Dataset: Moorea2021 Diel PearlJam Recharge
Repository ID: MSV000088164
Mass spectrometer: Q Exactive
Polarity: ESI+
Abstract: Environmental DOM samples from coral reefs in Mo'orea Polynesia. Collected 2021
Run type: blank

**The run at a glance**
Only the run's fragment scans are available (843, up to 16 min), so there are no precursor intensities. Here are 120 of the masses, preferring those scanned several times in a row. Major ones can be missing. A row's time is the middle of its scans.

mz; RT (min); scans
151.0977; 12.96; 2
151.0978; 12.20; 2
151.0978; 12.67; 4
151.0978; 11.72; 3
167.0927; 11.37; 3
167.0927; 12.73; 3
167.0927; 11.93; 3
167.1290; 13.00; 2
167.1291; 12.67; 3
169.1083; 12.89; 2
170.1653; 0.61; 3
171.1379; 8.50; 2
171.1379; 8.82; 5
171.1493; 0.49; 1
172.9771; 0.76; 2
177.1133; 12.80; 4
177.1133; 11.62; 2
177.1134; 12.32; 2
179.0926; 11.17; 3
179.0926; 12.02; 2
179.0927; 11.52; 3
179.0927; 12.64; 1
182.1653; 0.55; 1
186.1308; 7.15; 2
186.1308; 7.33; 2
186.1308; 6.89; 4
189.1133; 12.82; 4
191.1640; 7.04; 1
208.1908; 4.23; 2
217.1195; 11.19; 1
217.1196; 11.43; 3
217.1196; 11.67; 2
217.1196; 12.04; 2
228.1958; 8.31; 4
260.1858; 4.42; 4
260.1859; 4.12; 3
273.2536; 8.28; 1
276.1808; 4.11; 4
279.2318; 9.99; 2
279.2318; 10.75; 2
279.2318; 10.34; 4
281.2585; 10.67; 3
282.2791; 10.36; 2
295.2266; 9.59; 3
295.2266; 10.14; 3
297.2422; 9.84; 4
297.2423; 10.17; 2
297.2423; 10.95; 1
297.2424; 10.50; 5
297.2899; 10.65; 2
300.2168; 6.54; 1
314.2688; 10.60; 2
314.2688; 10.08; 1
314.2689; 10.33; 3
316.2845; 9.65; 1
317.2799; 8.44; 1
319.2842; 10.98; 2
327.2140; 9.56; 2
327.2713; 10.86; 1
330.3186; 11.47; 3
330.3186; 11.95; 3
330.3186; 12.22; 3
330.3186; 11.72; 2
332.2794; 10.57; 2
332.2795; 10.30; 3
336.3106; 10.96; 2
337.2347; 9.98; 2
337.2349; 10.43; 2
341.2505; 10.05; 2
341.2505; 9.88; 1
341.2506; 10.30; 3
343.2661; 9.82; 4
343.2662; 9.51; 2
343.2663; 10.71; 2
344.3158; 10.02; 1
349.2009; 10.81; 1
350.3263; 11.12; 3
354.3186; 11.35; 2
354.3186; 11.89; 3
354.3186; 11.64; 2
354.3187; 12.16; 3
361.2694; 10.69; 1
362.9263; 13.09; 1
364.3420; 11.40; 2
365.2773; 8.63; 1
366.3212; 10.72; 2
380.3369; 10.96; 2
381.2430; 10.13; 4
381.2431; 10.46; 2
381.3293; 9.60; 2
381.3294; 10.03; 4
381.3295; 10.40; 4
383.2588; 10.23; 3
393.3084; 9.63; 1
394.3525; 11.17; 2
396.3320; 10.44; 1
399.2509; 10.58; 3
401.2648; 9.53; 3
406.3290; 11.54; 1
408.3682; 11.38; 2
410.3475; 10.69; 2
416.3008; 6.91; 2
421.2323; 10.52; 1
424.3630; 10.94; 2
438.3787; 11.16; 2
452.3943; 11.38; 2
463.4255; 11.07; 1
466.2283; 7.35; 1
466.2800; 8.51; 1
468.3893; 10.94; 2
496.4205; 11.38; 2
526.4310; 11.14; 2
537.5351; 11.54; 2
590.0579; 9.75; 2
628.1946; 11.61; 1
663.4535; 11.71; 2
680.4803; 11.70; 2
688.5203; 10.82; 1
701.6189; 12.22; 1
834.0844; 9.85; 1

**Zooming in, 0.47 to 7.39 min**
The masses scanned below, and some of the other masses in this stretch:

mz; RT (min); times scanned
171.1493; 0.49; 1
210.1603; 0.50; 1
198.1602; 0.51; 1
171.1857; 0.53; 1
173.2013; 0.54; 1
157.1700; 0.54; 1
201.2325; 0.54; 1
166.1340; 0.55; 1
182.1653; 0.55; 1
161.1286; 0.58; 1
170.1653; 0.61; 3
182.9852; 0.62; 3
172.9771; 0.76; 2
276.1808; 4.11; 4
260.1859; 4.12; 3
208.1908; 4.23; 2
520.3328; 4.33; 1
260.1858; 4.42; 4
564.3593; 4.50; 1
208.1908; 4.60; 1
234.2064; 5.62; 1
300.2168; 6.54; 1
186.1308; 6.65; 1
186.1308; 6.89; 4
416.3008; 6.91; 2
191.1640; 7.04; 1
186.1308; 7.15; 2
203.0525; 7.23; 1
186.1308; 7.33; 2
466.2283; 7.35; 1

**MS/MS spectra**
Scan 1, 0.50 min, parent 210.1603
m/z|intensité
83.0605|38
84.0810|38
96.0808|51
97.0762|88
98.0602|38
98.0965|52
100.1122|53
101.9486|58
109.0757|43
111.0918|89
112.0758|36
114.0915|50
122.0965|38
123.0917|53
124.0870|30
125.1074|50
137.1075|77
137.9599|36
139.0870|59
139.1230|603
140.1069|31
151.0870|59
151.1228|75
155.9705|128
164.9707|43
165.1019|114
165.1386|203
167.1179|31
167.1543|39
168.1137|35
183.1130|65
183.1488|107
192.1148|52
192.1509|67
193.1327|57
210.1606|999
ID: Ion formula probably C11H20N3O+. Estimated probability 0.66.
Peaks:
210.1606: precursor
193.1327: C11H17N2O+ loss of NH3
183.1488: C10H19N2O+ loss of HCN
168.1137: C8H14N3O+ loss of C3H6
167.1543: C10H19N2+ loss of HNCO
167.1179: C9H15N2O+ loss of C2H5N
165.1386: C10H17N2+ loss of CH3NO
165.1019: C9H13N2O+ loss of C2H7N
151.1228: C9H15N2+ loss of C2H5NO
151.0870: C8H11N2O+ loss of C3H9N
140.1069: C8H14NO+ loss of C3H6N2
139.1230: C8H15N2+ loss of C3H5NO
139.0870: C7H11N2O+ loss of C4H9N
137.1075: C8H13N2+ loss of C3H7NO
125.1074: C7H13N2+ loss of C4H7NO
124.0870: C6H10N3+ loss of C5H10O
123.0917: C7H11N2+ loss of C4H9NO
122.0965: C8H12N+ loss of C3H8N2O
114.0915: C6H12NO+ loss of C5H8N2
112.0758: C6H10NO+ loss of C5H10N2
111.0918: C6H11N2+ loss of C5H9NO
109.0757: C6H9N2+ loss of C5H11NO
100.1122: C6H14N+ loss of C5H6N2O
98.0965: C6H12N+ loss of C5H8N2O
98.0602: C5H8NO+ loss of C6H12N2
97.0762: C5H9N2+ loss of C6H11NO
96.0808: C6H10N+ loss of C5H10N2O
84.0810: C5H10N+ loss of C6H10N2O
83.0605: C4H7N2+ loss of C7H13NO

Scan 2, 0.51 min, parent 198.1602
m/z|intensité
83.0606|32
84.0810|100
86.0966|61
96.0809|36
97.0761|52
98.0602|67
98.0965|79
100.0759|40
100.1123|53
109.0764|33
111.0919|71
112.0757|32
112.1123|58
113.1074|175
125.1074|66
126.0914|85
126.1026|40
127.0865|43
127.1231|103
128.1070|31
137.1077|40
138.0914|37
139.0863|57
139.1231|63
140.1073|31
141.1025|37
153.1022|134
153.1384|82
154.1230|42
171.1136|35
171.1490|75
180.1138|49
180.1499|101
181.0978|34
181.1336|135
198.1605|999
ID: Ion formula probably C10H20N3O+. Estimated probability 0.69.
Peaks:
198.1605: precursor
181.1336: C10H17N2O+ loss of NH3
180.1499: C10H18N3+ loss of H2O
171.1490: C9H19N2O+ loss of HCN
154.1230: C9H16NO+ loss of CH4N2
153.1384: C9H17N2+ loss of CH3NO
153.1022: C8H13N2O+ loss of C2H7N
141.1025: C7H13N2O+ loss of C3H7N
140.1073: C8H14NO+ loss of C2H6N2
139.1231: C8H15N2+ loss of C2H5NO
139.0863: C7H11N2O+ loss of C3H9N
138.0914: C8H12NO+ loss of C2H8N2
137.1077: C8H13N2+ loss of C2H7NO
128.1070: C7H14NO+ loss of C3H6N2
127.1231: C7H15N2+ loss of C3H5NO
127.0865: C6H11N2O+ loss of C4H9N
126.1026: C6H12N3+ loss of C4H8O
126.0914: C7H12NO+ loss of C3H8N2
125.1074: C7H13N2+ loss of C3H7NO
113.1074: C6H13N2+ loss of C4H7NO
112.1123: C7H14N+ loss of C3H6N2O
112.0757: C6H10NO+ loss of C4H10N2
111.0919: C6H11N2+ loss of C4H9NO
109.0764: C6H9N2+ loss of C4H11NO
100.1123: C6H14N+ loss of C4H6N2O
100.0759: C5H10NO+ loss of C5H10N2
98.0965: C6H12N+ loss of C4H8N2O
98.0602: C5H8NO+ loss of C5H12N2
97.0761: C5H9N2+ loss of C5H11NO
96.0809: C6H10N+ loss of C4H10N2O
86.0966: C5H12N+ loss of C5H8N2O
84.0810: C5H10N+ loss of C5H10N2O
83.0606: C4H7N2+ loss of C6H13NO

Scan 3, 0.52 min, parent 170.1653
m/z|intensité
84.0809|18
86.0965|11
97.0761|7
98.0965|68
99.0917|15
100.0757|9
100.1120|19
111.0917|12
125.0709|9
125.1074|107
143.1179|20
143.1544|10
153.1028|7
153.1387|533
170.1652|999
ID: The ion is C9H20N3+. Estimated probability 0.99.
Peaks:
170.1652: precursor
153.1387: C9H17N2+ loss of NH3
125.1074: C7H13N2+ loss of C2H7N
98.0965: C6H12N+ loss of C3H8N2

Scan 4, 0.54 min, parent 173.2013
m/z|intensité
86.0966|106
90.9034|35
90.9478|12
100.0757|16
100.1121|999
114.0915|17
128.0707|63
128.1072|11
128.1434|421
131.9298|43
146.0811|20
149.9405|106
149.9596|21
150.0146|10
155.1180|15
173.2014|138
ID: Ion C10H25N2+, likely [M+H]+ of C10H24N2; structure open. Estimated probability 0.98. Likely class: Organonitrogen compounds.
Peaks:
173.2014: precursor
128.1434: C8H18N+ loss of C2H7N
100.1121: C6H14N+ loss of C4H11N
86.0966: C5H12N+ loss of C5H13N

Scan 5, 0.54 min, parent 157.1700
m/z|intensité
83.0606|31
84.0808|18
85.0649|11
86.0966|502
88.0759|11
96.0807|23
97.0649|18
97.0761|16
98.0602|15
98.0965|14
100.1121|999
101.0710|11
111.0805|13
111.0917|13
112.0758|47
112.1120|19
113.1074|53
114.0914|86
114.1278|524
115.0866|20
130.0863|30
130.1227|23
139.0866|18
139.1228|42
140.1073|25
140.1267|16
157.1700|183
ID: Ion C9H21N2+, likely [M+H]+ of C9H20N2; structure open. Estimated probability 0.92.
Peaks:
157.1700: precursor
114.1278: C7H16N+ loss of C2H5N
113.1074: C6H13N2+ loss of C3H8
100.1121: C6H14N+ loss of C3H7N
86.0966: C5H12N+ loss of C4H9N

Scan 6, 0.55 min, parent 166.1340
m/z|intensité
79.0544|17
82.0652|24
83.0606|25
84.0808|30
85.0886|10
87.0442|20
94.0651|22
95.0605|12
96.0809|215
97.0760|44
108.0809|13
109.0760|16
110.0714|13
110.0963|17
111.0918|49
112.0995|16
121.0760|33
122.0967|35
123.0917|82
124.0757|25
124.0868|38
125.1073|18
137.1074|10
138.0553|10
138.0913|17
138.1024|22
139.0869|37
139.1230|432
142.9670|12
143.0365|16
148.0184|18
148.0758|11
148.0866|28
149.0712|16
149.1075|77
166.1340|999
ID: Ion C9H16N3+, likely [M+H]+ of C9H15N3; structure open. Estimated probability 0.72.
Peaks:
166.1340: precursor
149.1075: C9H13N2+ loss of NH3
139.1230: C8H15N2+ loss of HCN
138.1024: C7H12N3+ loss of C2H4
125.1073: C7H13N2+ loss of C2H3N
124.0868: C6H10N3+ loss of C3H6
123.0917: C7H11N2+ loss of C2H5N
122.0967: C8H12N+ loss of CH4N2
121.0760: C7H9N2+ loss of C2H7N
111.0918: C6H11N2+ loss of C3H5N
97.0760: C5H9N2+ loss of C4H7N
96.0809: C6H10N+ loss of C3H6N2
94.0651: C6H8N+ loss of C3H8N2
84.0808: C5H10N+ loss of C4H6N2
83.0606: C4H7N2+ loss of C5H9N
82.0652: C5H8N+ loss of C4H8N2

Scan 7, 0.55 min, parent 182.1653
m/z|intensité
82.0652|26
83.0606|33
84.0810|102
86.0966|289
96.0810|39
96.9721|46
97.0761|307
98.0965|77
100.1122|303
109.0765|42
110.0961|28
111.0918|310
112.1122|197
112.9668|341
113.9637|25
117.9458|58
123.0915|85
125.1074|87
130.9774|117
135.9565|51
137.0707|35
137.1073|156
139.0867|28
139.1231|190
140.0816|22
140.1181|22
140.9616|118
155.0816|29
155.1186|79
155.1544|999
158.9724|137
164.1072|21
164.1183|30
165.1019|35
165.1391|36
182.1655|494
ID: Ion C10H20N3+, likely [M+H]+ of C10H19N3; structure open. Estimated probability 0.98.
Peaks:
182.1655: precursor
155.1544: C9H19N2+ loss of HCN
139.1231: C8H15N2+ loss of C2H5N
137.1073: C8H13N2+ loss of C2H7N
125.1074: C7H13N2+ loss of C3H7N
123.0915: C7H11N2+ loss of C3H9N
112.1122: C7H14N+ loss of C3H6N2
111.0918: C6H11N2+ loss of C4H9N
109.0765: C6H9N2+ loss of C4H11N
100.1122: C6H14N+ loss of C4H6N2
98.0965: C6H12N+ loss of C4H8N2
97.0761: C5H9N2+ loss of C5H11N
86.0966: C5H12N+ loss of C5H8N2
84.0810: C5H10N+ loss of C5H10N2

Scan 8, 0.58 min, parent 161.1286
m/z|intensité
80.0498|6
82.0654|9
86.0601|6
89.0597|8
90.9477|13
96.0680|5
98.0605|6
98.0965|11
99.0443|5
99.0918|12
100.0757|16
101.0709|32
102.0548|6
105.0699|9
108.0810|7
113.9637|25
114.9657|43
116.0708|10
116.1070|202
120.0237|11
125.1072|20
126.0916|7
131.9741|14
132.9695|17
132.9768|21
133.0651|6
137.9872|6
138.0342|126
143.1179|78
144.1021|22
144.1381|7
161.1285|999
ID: The ion is C7H17N2O2+. Estimated probability 0.99. Likely class: Carboxylic acids and derivatives.
Peaks:
161.1285: precursor
144.1021: C7H14NO2+ loss of NH3
143.1179: C7H15N2O+ loss of H2O
125.1072: C7H13N2+ loss of 2 H2O
116.1070: C6H14NO+ loss of CH3NO
116.0708: C5H10NO2+ loss of C2H7N
101.0709: C4H9N2O+ loss of C3H8O
100.0757: C5H10NO+ loss of C2H7NO
99.0918: C5H11N2+ loss of C2H6O2
98.0965: C6H12N+ loss of CH5NO2
82.0654: C5H8N+

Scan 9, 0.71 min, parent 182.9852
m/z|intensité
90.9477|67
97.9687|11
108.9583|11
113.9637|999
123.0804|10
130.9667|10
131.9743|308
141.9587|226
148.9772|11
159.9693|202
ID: Reads as inorganic or metal-containing ion. Estimated probability 0.80.

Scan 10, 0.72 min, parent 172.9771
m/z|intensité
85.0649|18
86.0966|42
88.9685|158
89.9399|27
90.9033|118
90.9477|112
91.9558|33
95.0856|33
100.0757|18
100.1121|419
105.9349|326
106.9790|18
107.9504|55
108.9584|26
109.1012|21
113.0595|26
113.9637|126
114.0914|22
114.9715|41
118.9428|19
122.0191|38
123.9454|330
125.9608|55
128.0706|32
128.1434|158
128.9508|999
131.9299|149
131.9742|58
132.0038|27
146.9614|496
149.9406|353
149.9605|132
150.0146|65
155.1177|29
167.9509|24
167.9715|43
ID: Reads as inorganic or metal-containing ion. Estimated probability 0.80.

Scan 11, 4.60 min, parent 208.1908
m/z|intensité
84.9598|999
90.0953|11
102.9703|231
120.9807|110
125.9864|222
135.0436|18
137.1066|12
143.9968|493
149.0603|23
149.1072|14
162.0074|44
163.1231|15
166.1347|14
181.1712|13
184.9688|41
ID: Ion formula probably C10H26NO3+. The call may need more than this one scan. Much of the strong signal is not assigned to this ion.

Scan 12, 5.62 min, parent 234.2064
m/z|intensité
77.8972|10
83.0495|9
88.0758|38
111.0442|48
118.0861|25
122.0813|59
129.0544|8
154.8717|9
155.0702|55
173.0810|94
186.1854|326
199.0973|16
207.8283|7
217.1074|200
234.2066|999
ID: [M+H]+ of C12H27NO3; best candidate, uncertain: N,N-bis(2-hydroxyethyl)octan-1-amine oxide, CCCCCCCC[N+]([O-])(CCO)CCO. Estimated probability 0.53.
Possible structures for C12H27NO3 [M+H]+ (probability):
N,N-bis(2-hydroxyethyl)octan-1-amine oxide, CCCCCCCC[N+]([O-])(CCO)CCO 53%
not listed 47%
Peaks:
234.2066: precursor
186.1854: C11H24NO+ loss of CH4O2
122.0813: C4H12NO3+ loss of C8H16
118.0861: C5H12NO2+ loss of C7H16O
88.0758: C4H10NO+ loss of C8H18O2

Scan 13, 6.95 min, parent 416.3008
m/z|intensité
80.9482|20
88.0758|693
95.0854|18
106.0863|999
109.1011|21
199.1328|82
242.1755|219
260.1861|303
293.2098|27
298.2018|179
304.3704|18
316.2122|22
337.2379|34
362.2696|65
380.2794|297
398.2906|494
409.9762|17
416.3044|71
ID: The ion is C22H42NO6+. Estimated probability 0.99. Likely class: Fatty Acyls.
Peaks:
416.3044: precursor
398.2906: C22H40NO5+ loss of H2O
380.2794: C22H38NO4+ loss of 2 H2O
362.2696: C22H36NO3+ loss of 3 H2O
298.2018: C16H28NO4+ loss of C6H14O2
260.1861: C13H26NO4+ loss of C9H16O2
242.1755: C13H24NO3+ loss of C9H18O3
199.1328: C11H19O3+
106.0863: C4H12NO2+
88.0758: C4H10NO+

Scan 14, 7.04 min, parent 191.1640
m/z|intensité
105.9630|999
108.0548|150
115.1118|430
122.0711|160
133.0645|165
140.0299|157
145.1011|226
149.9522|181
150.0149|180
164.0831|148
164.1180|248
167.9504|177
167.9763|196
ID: The ion is C10H23O3+. This scan alone may not settle the call.

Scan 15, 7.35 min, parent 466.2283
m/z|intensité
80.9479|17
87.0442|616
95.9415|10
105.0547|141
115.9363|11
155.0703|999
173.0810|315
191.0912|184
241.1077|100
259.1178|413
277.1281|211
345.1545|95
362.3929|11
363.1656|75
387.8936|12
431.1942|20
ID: Likely CC(O)CC(=O)OC(C)CC(=O)OC(C)CC(=O)OC(C)CC(=O)OC(C)CC(=O)O (C20H32O11, [M+NH4]+). Estimated probability 0.74. Likely class: Carboxylic acids and derivatives.
Possible structures for C20H32O11 [M+NH4]+ (probability):
CC(O)CC(=O)OC(C)CC(=O)OC(C)CC(=O)OC(C)CC(=O)OC(C)CC(=O)O 74%
not listed 26%
Peaks:
363.1656: C16H27O9+ loss of C4H9NO2
345.1545: C16H25O8+ loss of C4H11NO3
277.1281: C12H21O7+ loss of C8H15NO4
259.1178: C12H19O6+
241.1077: C12H17O5+
191.0912: C8H15O5+
173.0810: C8H13O4+
155.0703: C8H11O3+
105.0547: C4H9O3+
87.0442: C4H7O2+

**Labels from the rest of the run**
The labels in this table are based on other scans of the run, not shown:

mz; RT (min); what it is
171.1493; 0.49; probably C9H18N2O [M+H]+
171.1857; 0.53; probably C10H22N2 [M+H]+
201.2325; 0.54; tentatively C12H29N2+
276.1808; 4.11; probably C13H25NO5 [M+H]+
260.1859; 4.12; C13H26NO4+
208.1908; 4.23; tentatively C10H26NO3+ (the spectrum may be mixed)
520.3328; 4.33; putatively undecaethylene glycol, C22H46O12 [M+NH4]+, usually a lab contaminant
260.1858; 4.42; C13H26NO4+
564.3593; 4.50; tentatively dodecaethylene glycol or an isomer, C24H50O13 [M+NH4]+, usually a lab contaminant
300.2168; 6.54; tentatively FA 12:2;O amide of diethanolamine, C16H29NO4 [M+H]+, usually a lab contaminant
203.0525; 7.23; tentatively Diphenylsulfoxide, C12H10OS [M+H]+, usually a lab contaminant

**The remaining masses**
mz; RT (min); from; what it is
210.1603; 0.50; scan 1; tentatively C11H20N3O+
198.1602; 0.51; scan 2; tentatively C10H20N3O+
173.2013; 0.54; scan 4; probably C10H24N2 [M+H]+
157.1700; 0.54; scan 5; probably C9H20N2 [M+H]+
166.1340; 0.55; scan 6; probably C9H15N3 [M+H]+
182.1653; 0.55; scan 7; probably C10H19N3 [M+H]+
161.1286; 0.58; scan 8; C7H17N2O2+
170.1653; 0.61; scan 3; C9H20N3+
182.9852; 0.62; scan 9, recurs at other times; probably an inorganic or metal-containing ion (perhaps background, or a peak's tail)
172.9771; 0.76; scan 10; probably an inorganic or metal-containing ion
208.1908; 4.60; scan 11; tentatively C10H26NO3+ (the spectrum may be mixed)
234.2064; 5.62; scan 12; tentatively N,N-bis(2-hydroxyethyl)octan-1-amine oxide, C12H27NO3 [M+H]+, usually a lab contaminant
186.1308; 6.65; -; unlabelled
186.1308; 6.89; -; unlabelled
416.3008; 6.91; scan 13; C22H42NO6+
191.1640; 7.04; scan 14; probably C10H23O3+
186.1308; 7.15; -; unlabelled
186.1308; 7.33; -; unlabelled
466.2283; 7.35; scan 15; likely CC(O)CC(=O)OC(C)CC(=O)OC(C)CC(=O)OC(C)CC(=O)OC(C)CC(=O)O, C20H32O11 [M+NH4]+